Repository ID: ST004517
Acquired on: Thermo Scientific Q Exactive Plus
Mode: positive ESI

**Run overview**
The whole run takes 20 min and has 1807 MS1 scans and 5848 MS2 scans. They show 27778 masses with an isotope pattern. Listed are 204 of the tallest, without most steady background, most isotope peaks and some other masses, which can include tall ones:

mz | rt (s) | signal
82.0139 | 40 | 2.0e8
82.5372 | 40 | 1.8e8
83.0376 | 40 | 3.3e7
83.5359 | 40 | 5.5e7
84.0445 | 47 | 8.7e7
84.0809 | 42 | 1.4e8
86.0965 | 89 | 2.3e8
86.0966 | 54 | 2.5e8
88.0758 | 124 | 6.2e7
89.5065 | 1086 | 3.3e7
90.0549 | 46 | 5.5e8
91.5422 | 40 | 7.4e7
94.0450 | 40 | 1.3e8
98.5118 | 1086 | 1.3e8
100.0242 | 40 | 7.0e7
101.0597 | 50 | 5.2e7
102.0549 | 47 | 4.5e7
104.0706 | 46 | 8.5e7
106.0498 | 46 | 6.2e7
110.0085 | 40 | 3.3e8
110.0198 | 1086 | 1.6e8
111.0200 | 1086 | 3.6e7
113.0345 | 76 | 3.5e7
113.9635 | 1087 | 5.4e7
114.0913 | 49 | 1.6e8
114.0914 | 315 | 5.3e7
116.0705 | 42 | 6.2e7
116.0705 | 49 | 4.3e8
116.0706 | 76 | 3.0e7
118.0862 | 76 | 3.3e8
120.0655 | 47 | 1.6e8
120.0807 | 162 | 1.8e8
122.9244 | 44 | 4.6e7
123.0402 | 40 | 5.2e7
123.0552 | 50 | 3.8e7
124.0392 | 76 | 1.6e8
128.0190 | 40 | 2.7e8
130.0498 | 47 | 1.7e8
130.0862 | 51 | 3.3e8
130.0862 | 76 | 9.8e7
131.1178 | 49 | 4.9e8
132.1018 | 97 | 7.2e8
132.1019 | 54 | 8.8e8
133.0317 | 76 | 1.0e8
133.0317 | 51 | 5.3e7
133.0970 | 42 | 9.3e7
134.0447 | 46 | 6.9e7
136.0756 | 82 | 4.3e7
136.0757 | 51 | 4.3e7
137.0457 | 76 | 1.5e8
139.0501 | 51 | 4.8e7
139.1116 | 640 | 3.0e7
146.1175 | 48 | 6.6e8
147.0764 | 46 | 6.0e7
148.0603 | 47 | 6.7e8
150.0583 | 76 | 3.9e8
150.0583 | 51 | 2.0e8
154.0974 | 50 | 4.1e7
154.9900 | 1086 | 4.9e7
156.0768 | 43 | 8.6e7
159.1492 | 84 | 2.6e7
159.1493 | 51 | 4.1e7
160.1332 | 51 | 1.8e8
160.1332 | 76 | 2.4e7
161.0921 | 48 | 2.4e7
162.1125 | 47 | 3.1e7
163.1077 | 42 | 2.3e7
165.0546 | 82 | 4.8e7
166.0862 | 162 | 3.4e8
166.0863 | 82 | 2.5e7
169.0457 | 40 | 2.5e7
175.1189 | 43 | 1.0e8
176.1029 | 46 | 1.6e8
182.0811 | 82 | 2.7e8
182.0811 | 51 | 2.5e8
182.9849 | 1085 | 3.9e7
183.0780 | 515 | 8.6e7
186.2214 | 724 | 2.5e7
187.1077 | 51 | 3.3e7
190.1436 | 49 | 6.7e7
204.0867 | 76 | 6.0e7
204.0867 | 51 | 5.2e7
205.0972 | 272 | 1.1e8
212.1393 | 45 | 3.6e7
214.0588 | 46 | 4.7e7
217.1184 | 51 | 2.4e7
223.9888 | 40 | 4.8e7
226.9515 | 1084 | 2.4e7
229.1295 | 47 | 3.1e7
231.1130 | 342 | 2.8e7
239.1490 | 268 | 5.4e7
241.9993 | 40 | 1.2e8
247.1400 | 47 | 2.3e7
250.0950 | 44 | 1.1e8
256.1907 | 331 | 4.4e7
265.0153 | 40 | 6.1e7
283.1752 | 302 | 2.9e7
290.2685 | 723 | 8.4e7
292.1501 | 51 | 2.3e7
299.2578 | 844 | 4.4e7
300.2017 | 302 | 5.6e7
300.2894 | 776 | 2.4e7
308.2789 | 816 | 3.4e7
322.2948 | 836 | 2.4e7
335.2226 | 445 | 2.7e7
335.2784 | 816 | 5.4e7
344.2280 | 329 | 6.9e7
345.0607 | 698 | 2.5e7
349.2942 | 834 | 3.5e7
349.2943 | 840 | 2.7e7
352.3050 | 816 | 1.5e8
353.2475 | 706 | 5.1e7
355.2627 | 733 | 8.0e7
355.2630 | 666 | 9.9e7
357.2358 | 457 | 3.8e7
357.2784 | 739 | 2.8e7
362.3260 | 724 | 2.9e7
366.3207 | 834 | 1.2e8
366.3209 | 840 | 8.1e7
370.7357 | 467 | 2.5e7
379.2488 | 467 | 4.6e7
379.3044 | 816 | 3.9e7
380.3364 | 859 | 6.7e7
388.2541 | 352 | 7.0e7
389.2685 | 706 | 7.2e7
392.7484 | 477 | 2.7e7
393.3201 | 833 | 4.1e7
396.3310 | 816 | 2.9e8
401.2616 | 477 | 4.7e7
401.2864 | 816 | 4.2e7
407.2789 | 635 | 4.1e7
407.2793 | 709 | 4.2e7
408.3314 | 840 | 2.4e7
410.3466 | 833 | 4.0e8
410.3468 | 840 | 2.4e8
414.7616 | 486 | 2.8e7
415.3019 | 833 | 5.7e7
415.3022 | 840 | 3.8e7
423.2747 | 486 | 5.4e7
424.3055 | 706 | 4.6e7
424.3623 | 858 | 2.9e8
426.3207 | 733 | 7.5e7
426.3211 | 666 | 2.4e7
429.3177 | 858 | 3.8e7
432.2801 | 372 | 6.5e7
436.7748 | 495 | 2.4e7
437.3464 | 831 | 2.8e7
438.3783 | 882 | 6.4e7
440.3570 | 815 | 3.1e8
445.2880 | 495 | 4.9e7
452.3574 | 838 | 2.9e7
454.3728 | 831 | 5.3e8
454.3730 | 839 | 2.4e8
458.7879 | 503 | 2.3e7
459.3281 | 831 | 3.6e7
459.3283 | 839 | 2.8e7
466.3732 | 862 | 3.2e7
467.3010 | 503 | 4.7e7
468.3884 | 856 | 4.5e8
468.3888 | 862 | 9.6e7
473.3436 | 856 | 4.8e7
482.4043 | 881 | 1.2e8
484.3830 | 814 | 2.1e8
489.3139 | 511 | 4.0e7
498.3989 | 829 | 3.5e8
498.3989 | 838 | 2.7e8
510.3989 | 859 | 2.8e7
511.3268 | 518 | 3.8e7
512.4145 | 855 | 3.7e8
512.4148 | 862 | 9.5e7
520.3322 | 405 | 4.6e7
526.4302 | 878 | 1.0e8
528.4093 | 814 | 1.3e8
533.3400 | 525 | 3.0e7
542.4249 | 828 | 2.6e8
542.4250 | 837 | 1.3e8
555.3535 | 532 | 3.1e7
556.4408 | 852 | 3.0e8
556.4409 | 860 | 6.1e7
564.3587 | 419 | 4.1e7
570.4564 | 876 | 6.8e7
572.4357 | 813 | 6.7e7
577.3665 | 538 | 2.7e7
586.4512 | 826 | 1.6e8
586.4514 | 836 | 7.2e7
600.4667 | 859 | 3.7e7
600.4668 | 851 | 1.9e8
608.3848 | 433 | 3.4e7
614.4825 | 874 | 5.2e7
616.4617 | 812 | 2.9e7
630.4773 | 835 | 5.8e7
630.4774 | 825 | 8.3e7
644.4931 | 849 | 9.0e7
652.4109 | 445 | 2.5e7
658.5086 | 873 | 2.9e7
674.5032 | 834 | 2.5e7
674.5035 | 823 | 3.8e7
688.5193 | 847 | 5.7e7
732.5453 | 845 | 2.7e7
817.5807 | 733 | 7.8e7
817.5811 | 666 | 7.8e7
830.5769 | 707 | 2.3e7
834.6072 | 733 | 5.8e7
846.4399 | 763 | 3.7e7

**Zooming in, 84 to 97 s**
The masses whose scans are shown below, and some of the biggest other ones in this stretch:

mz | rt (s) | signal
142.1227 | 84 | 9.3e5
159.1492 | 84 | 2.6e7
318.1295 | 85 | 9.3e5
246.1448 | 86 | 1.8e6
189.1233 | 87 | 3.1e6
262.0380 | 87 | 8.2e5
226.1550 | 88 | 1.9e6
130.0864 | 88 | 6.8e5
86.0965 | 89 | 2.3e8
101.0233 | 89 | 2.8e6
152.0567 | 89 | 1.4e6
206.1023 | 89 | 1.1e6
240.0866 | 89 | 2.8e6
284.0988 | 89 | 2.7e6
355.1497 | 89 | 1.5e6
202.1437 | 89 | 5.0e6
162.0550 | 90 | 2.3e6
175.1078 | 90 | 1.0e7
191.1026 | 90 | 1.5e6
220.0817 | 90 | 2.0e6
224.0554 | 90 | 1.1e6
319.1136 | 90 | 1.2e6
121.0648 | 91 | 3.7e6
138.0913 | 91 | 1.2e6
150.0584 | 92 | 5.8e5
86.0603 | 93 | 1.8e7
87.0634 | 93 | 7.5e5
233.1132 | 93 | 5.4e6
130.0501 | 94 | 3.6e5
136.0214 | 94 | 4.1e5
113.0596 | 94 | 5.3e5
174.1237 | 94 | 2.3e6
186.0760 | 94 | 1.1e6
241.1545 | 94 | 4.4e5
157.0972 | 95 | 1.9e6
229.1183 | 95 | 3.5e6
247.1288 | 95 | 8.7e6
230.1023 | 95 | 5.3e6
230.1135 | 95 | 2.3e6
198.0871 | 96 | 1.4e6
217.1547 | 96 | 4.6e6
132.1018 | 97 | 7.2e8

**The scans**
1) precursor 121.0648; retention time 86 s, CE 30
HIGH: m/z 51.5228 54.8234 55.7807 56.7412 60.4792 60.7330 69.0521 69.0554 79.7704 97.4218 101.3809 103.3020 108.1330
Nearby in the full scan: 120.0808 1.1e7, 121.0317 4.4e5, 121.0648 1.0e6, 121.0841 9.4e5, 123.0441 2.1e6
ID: Ion formula probably C8H9O+. Some main peaks are unassigned, so the spectrum may be mixed. The spectrum may be mixed.

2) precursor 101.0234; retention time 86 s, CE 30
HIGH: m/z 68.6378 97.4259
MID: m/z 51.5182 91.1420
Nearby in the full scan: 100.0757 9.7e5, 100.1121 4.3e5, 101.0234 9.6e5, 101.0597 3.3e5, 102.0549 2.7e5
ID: Ion formula probably C4H5O3+. Possibly formed in the source. Some main peaks are unassigned, so the spectrum may be mixed.

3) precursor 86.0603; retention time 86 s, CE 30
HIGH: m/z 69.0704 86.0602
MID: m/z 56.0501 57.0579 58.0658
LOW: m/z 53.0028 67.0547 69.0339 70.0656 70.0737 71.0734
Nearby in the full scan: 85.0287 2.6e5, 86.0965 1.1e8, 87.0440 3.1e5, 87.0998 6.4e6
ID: C4H8NO+; most likely C4H7NO as [M+H]+. No structure assigned. The spectrum may be mixed.

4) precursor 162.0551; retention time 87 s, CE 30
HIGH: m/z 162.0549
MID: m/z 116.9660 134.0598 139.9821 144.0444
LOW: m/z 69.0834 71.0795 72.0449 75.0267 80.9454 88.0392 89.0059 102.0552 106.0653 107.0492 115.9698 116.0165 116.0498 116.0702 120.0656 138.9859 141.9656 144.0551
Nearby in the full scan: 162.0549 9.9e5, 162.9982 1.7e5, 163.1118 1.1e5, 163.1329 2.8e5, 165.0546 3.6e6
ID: Ion formula probably C9H8NO2+.

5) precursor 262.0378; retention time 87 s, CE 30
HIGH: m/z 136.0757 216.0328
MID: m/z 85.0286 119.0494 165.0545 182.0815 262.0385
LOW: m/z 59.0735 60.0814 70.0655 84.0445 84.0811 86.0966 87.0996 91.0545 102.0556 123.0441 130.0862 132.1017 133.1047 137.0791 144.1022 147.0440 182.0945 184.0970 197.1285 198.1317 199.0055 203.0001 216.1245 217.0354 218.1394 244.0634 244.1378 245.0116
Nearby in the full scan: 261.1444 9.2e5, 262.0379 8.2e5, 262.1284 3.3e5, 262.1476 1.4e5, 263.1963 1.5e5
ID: Likely tyrosine O-sulfate, NC(Cc1ccc(OS(=O)(=O)O)cc1)C(=O)O (C9H11NO6S, [M+H]+). Likely class: Carboxylic acids and derivatives.
Peak formulas, by exact mass: 262.0385: C9H12NO6S+ precursor | 216.0328: C8H10NO4S+ (CH2O2 lost) | 182.0815: C9H12NO3+ (*Oc1ccc(CC(N)C(=O)O)cc1) | 165.0545: C9H9O3+ (H3NO3S lost) | 136.0757: C8H10NO+ tyrosine immonium | 123.0441: C7H7O2+ | 119.0494: C8H7O+ | 85.0286: C4H5O2+ | 84.0445: C4H6NO+
Candidates for C9H11NO6S [M+H]+, with the chance of each: 0.75 tyrosine O-sulfate, NC(Cc1ccc(OS(=O)(=O)O)cc1)C(=O)O | 0.25 none of these

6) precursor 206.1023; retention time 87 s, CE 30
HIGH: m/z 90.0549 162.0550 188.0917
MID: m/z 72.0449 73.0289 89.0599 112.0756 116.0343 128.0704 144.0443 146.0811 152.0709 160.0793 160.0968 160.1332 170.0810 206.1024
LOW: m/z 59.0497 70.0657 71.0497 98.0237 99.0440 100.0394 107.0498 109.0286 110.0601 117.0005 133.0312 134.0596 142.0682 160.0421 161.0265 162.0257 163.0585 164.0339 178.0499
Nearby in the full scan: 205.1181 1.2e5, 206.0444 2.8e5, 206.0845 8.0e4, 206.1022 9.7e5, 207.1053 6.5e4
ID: C8H16NO5+; most likely C8H15NO5 as [M+H]+. No structure assigned.
Peak formulas, by exact mass: 206.1024: C8H16NO5+ precursor | 188.0917: C8H14NO4+ (H2O lost) | 170.0810: C8H12NO3+ (2 H2O lost) | 160.0968: C7H14NO3+ (CH2O2 lost) | 152.0709: C8H10NO2+ (3 H2O lost) | 146.0811: C6H12NO3+ (C2H4O2 lost) | 134.0596: C8H8NO+ | 128.0704: C6H10NO2+ (C2H6O3 lost) | 116.0343: C4H6NO3+ (C4H10O2 lost) | 112.0756: C6H10NO+ (C2H6O4 lost) | 100.0394: C4H6NO2+ | 98.0237: C4H4NO2+ | 90.0549: C3H8NO2+ | 89.0599: C4H9O2+ | 73.0289: C3H5O2+ | 72.0449: C3H6NO+ | 71.0497: C4H7O+
Candidates for C8H15NO5 [M+H]+, with the chance of each: 0.21 3-[(2,3-dihydroxy-3-methylbutanoyl)amino]propanoic acid, CC(C)(O)C(O)C(=O)NCCC(=O)O | 0.79 none of these

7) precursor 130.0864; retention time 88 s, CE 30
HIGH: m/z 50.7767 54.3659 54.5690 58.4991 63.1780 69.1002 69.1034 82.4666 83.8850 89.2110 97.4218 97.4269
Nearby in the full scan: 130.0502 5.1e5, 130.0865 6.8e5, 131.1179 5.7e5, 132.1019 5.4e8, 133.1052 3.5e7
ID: Composition C6H12NO2+; not identified further. Some main peaks are unassigned, so the spectrum may be mixed.

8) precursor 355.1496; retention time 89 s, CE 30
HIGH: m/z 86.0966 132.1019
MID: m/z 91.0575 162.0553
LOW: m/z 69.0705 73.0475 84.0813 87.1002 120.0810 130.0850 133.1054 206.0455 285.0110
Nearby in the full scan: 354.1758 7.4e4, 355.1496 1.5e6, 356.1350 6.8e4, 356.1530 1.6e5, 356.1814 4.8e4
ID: Ion formula probably C16H23N2O7+.
Peak formulas, by exact mass: 162.0553: C9H8NO2+ | 132.1019: C6H14NO2+ | 86.0966: C5H12N+

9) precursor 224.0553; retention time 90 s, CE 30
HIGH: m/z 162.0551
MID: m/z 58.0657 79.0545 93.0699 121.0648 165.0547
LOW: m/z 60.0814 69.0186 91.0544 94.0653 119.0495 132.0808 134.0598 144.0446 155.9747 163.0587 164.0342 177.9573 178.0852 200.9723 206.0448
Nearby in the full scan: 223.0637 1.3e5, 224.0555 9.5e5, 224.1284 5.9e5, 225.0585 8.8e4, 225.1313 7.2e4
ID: C10H10NO5+; most likely C10H9NO5 as [M+H]+. No structure assigned. This scan alone may not settle the call.
Peak formulas, by exact mass: 165.0547: C9H9O3+ (CHNO2 lost) | 162.0551: C9H8NO2+ (CH2O3 lost) | 121.0648: C8H9O+ | 93.0699: C7H9+ | 79.0545: C6H7+
Candidates for C10H9NO5 [M+H]+, with the chance of each: 0.36 2,3-dihydro-3,5-dihydroxy-2-oxo-3-indoleacetic acid, O=C(O)CC1(O)C(=O)Nc2ccc(O)cc21 | 0.04 CC1(OC(=O)O)CC2=CC(=O)C(=O)C=C2N1 | 0.03 4,6-dihydroxy-2-oxo-1,3-dihydroquinoline-4-carboxylic acid, O=C1CC(O)(C(=O)O)c2cc(O)ccc2N1 | 0.57 none of these

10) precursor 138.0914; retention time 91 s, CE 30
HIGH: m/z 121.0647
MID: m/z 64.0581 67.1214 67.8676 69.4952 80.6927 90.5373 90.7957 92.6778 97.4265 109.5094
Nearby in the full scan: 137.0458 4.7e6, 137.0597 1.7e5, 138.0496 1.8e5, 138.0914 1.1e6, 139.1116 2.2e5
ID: Composition C8H12NO+; not identified further. This scan alone may not settle the call.
Peak formulas, by exact mass: 121.0647: C8H9O+ (NH3 lost)

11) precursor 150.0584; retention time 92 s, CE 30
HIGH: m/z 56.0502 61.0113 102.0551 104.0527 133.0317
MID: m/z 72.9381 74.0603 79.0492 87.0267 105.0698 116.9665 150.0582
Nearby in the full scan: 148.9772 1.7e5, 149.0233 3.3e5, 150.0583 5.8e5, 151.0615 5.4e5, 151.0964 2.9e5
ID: [M+H]+ of Methionine (C5H11NO2S); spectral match. CSCCC(N)C(=O)O.
Peak formulas, by exact mass: 150.0582: C5H12NO2S+ precursor | 133.0317: C5H9O2S+ (NH3 lost) | 104.0527: C4H10NS+ (CH2O2 lost) | 102.0551: C4H8NO2+ (CH4S lost) | 87.0267: C4H7S+ (CH5NO2 lost) | 74.0603: C3H8NO+ (C2H4OS lost) | 61.0113: C2H5S+ (C3H7NO2 lost) | 56.0502: C3H6N+ (C2H6O2S lost)

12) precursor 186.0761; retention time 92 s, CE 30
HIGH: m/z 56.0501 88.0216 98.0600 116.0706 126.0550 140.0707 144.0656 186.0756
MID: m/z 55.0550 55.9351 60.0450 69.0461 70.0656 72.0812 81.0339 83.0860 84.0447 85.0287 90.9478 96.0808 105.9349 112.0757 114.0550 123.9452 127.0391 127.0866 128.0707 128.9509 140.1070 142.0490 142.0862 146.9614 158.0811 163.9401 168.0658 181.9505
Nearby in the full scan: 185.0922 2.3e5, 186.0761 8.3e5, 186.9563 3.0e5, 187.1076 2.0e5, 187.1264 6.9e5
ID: Composition C8H12NO4+; not identified further.
Peak formulas, by exact mass: 186.0756: C8H12NO4+ precursor | 168.0658: C8H10NO3+ (H2O lost) | 158.0811: C7H12NO3+ (CO lost) | 144.0656: C6H10NO3+ (C2H2O lost) | 142.0862: C7H12NO2+ (CO2 lost) | 142.0490: C6H8NO3+ (C2H4O lost) | 140.0707: C7H10NO2+ (CH2O2 lost) | 128.0707: C6H10NO2+ (C2H2O2 lost) | 127.0391: C6H7O3+ (C2H5NO lost) | 126.0550: C6H8NO2+ (C2H4O2 lost) | 116.0706: C5H10NO2+ (C3H2O2 lost) | 114.0550: C5H8NO2+ (C3H4O2 lost) | 112.0757: C6H10NO+ (C2H2O3 lost) | 98.0600: C5H8NO+ (C3H4O3 lost) | 96.0808: C6H10N+ (C2H2O4 lost) | 85.0287: C4H5O2+ | 84.0447: C4H6NO+ | 83.0860: C6H11+ | 81.0339: C5H5O+ | 72.0812: C4H10N+ | 70.0656: C4H8N+ | 60.0450: C2H6NO+ | 56.0501: C3H6N+ | 55.0550: C4H7+

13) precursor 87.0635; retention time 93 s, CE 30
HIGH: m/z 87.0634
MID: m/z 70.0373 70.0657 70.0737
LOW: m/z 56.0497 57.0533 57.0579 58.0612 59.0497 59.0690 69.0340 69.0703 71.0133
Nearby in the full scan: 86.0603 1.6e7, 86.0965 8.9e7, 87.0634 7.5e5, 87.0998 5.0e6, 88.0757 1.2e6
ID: Composition C4H8NO+; not identified further. What was isolated is the M+1 isotope of that ion. The spectrum may be mixed.

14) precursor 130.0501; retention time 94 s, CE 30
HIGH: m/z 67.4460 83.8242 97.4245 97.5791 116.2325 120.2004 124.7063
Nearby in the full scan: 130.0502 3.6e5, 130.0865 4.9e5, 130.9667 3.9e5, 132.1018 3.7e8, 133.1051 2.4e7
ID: Ion formula probably C5H8NO3+. This scan alone may not settle the call. Some main peaks are unassigned, so the spectrum may be mixed. The spectrum may be mixed.

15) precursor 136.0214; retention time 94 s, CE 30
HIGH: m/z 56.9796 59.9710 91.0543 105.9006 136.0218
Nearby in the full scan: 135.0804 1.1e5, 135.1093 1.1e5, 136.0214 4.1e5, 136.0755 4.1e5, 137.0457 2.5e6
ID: Ion formula probably C7H6NS+.

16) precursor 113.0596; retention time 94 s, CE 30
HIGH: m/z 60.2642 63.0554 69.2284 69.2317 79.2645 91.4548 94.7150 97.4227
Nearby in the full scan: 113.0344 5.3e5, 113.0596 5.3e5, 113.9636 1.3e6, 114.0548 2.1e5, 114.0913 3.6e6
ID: Ion formula probably C6H9O2+. This scan alone may not settle the call. Some main peaks are unassigned, so the spectrum may be mixed. The spectrum may be mixed.

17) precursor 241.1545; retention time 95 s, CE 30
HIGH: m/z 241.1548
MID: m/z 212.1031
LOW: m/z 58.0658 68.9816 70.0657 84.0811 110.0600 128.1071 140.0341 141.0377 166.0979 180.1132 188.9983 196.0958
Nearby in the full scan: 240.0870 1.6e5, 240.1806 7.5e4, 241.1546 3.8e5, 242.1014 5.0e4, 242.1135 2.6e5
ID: Composition C12H21N2O3+; not identified further. This scan alone may not settle the call.
Peak formulas, by exact mass: 241.1548: C12H21N2O3+ precursor | 166.0979: C10H14O2+• | 140.0341: C6H6NO3+ | 128.1071: C7H14NO+ | 110.0600: C6H8NO+ | 84.0811: C5H10N+ | 70.0657: C4H8N+ | 58.0658: C3H8N+

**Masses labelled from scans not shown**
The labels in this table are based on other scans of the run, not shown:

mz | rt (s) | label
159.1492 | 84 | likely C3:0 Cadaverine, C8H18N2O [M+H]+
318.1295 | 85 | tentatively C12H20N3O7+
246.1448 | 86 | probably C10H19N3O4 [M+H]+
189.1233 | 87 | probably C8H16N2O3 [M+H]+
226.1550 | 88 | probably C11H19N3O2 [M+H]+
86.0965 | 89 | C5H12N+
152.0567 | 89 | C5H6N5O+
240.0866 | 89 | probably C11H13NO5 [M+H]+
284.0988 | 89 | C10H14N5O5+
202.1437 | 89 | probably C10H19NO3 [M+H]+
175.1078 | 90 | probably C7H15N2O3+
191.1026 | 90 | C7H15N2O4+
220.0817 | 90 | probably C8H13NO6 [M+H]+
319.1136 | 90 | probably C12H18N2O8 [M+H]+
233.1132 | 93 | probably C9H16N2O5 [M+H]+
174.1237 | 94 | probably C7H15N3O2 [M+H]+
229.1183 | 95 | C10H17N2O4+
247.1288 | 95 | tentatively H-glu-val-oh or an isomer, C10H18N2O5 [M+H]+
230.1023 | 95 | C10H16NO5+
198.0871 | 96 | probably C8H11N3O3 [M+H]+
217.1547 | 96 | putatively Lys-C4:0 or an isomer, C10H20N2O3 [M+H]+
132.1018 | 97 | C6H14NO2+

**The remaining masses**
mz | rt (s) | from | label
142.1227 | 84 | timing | probably [M+H-NH3]+ of the molecule that gives 159.1492 (likely C3:0 Cadaverine)
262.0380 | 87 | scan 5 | likely tyrosine O-sulfate, C9H11NO6S [M+H]+
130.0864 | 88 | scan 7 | probably C6H12NO2+ (the spectrum may be mixed)
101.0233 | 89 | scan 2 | tentatively C4H5O3+ (the spectrum may be mixed)
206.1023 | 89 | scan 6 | probably C8H15NO5 [M+H]+
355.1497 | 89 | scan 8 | tentatively C16H23N2O7+
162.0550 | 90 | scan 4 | tentatively C9H8NO2+
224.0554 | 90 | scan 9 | probably C10H9NO5 [M+H]+
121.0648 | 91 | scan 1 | tentatively C8H9O+ (the spectrum may be mixed)
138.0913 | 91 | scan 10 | probably C8H12NO+
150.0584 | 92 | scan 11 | putatively Methionine, C5H11NO2S [M+H]+
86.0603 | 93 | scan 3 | probably C4H7NO [M+H]+ (the spectrum may be mixed)
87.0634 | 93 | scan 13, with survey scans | probably an isotope peak of 86.0603
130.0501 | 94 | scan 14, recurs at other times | tentatively C5H8NO3+ (the spectrum may be mixed) (perhaps background, or a peak's tail)
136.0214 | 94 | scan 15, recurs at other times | tentatively C7H6NS+ (perhaps background, or a peak's tail)
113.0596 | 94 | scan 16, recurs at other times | tentatively C6H9O2+ (the spectrum may be mixed) (perhaps background, or a peak's tail)
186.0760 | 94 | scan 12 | C8H12NO4+
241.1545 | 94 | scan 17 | probably C12H21N2O3+
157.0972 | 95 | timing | probably [M+H-NH3]+ of the molecule that gives 174.1237 (C7H15N3O2)
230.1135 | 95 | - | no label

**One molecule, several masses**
- At 84 s, 2 masses probably come from one molecule, likely C3:0 Cadaverine (C8H18N2O): 159.1492 [M+H]+ and 142.1227 [M+H-NH3]+.
- At 94 s, 2 masses probably come from one molecule, C7H15N3O2: 174.1237 [M+H]+ and 157.0972 [M+H-NH3]+.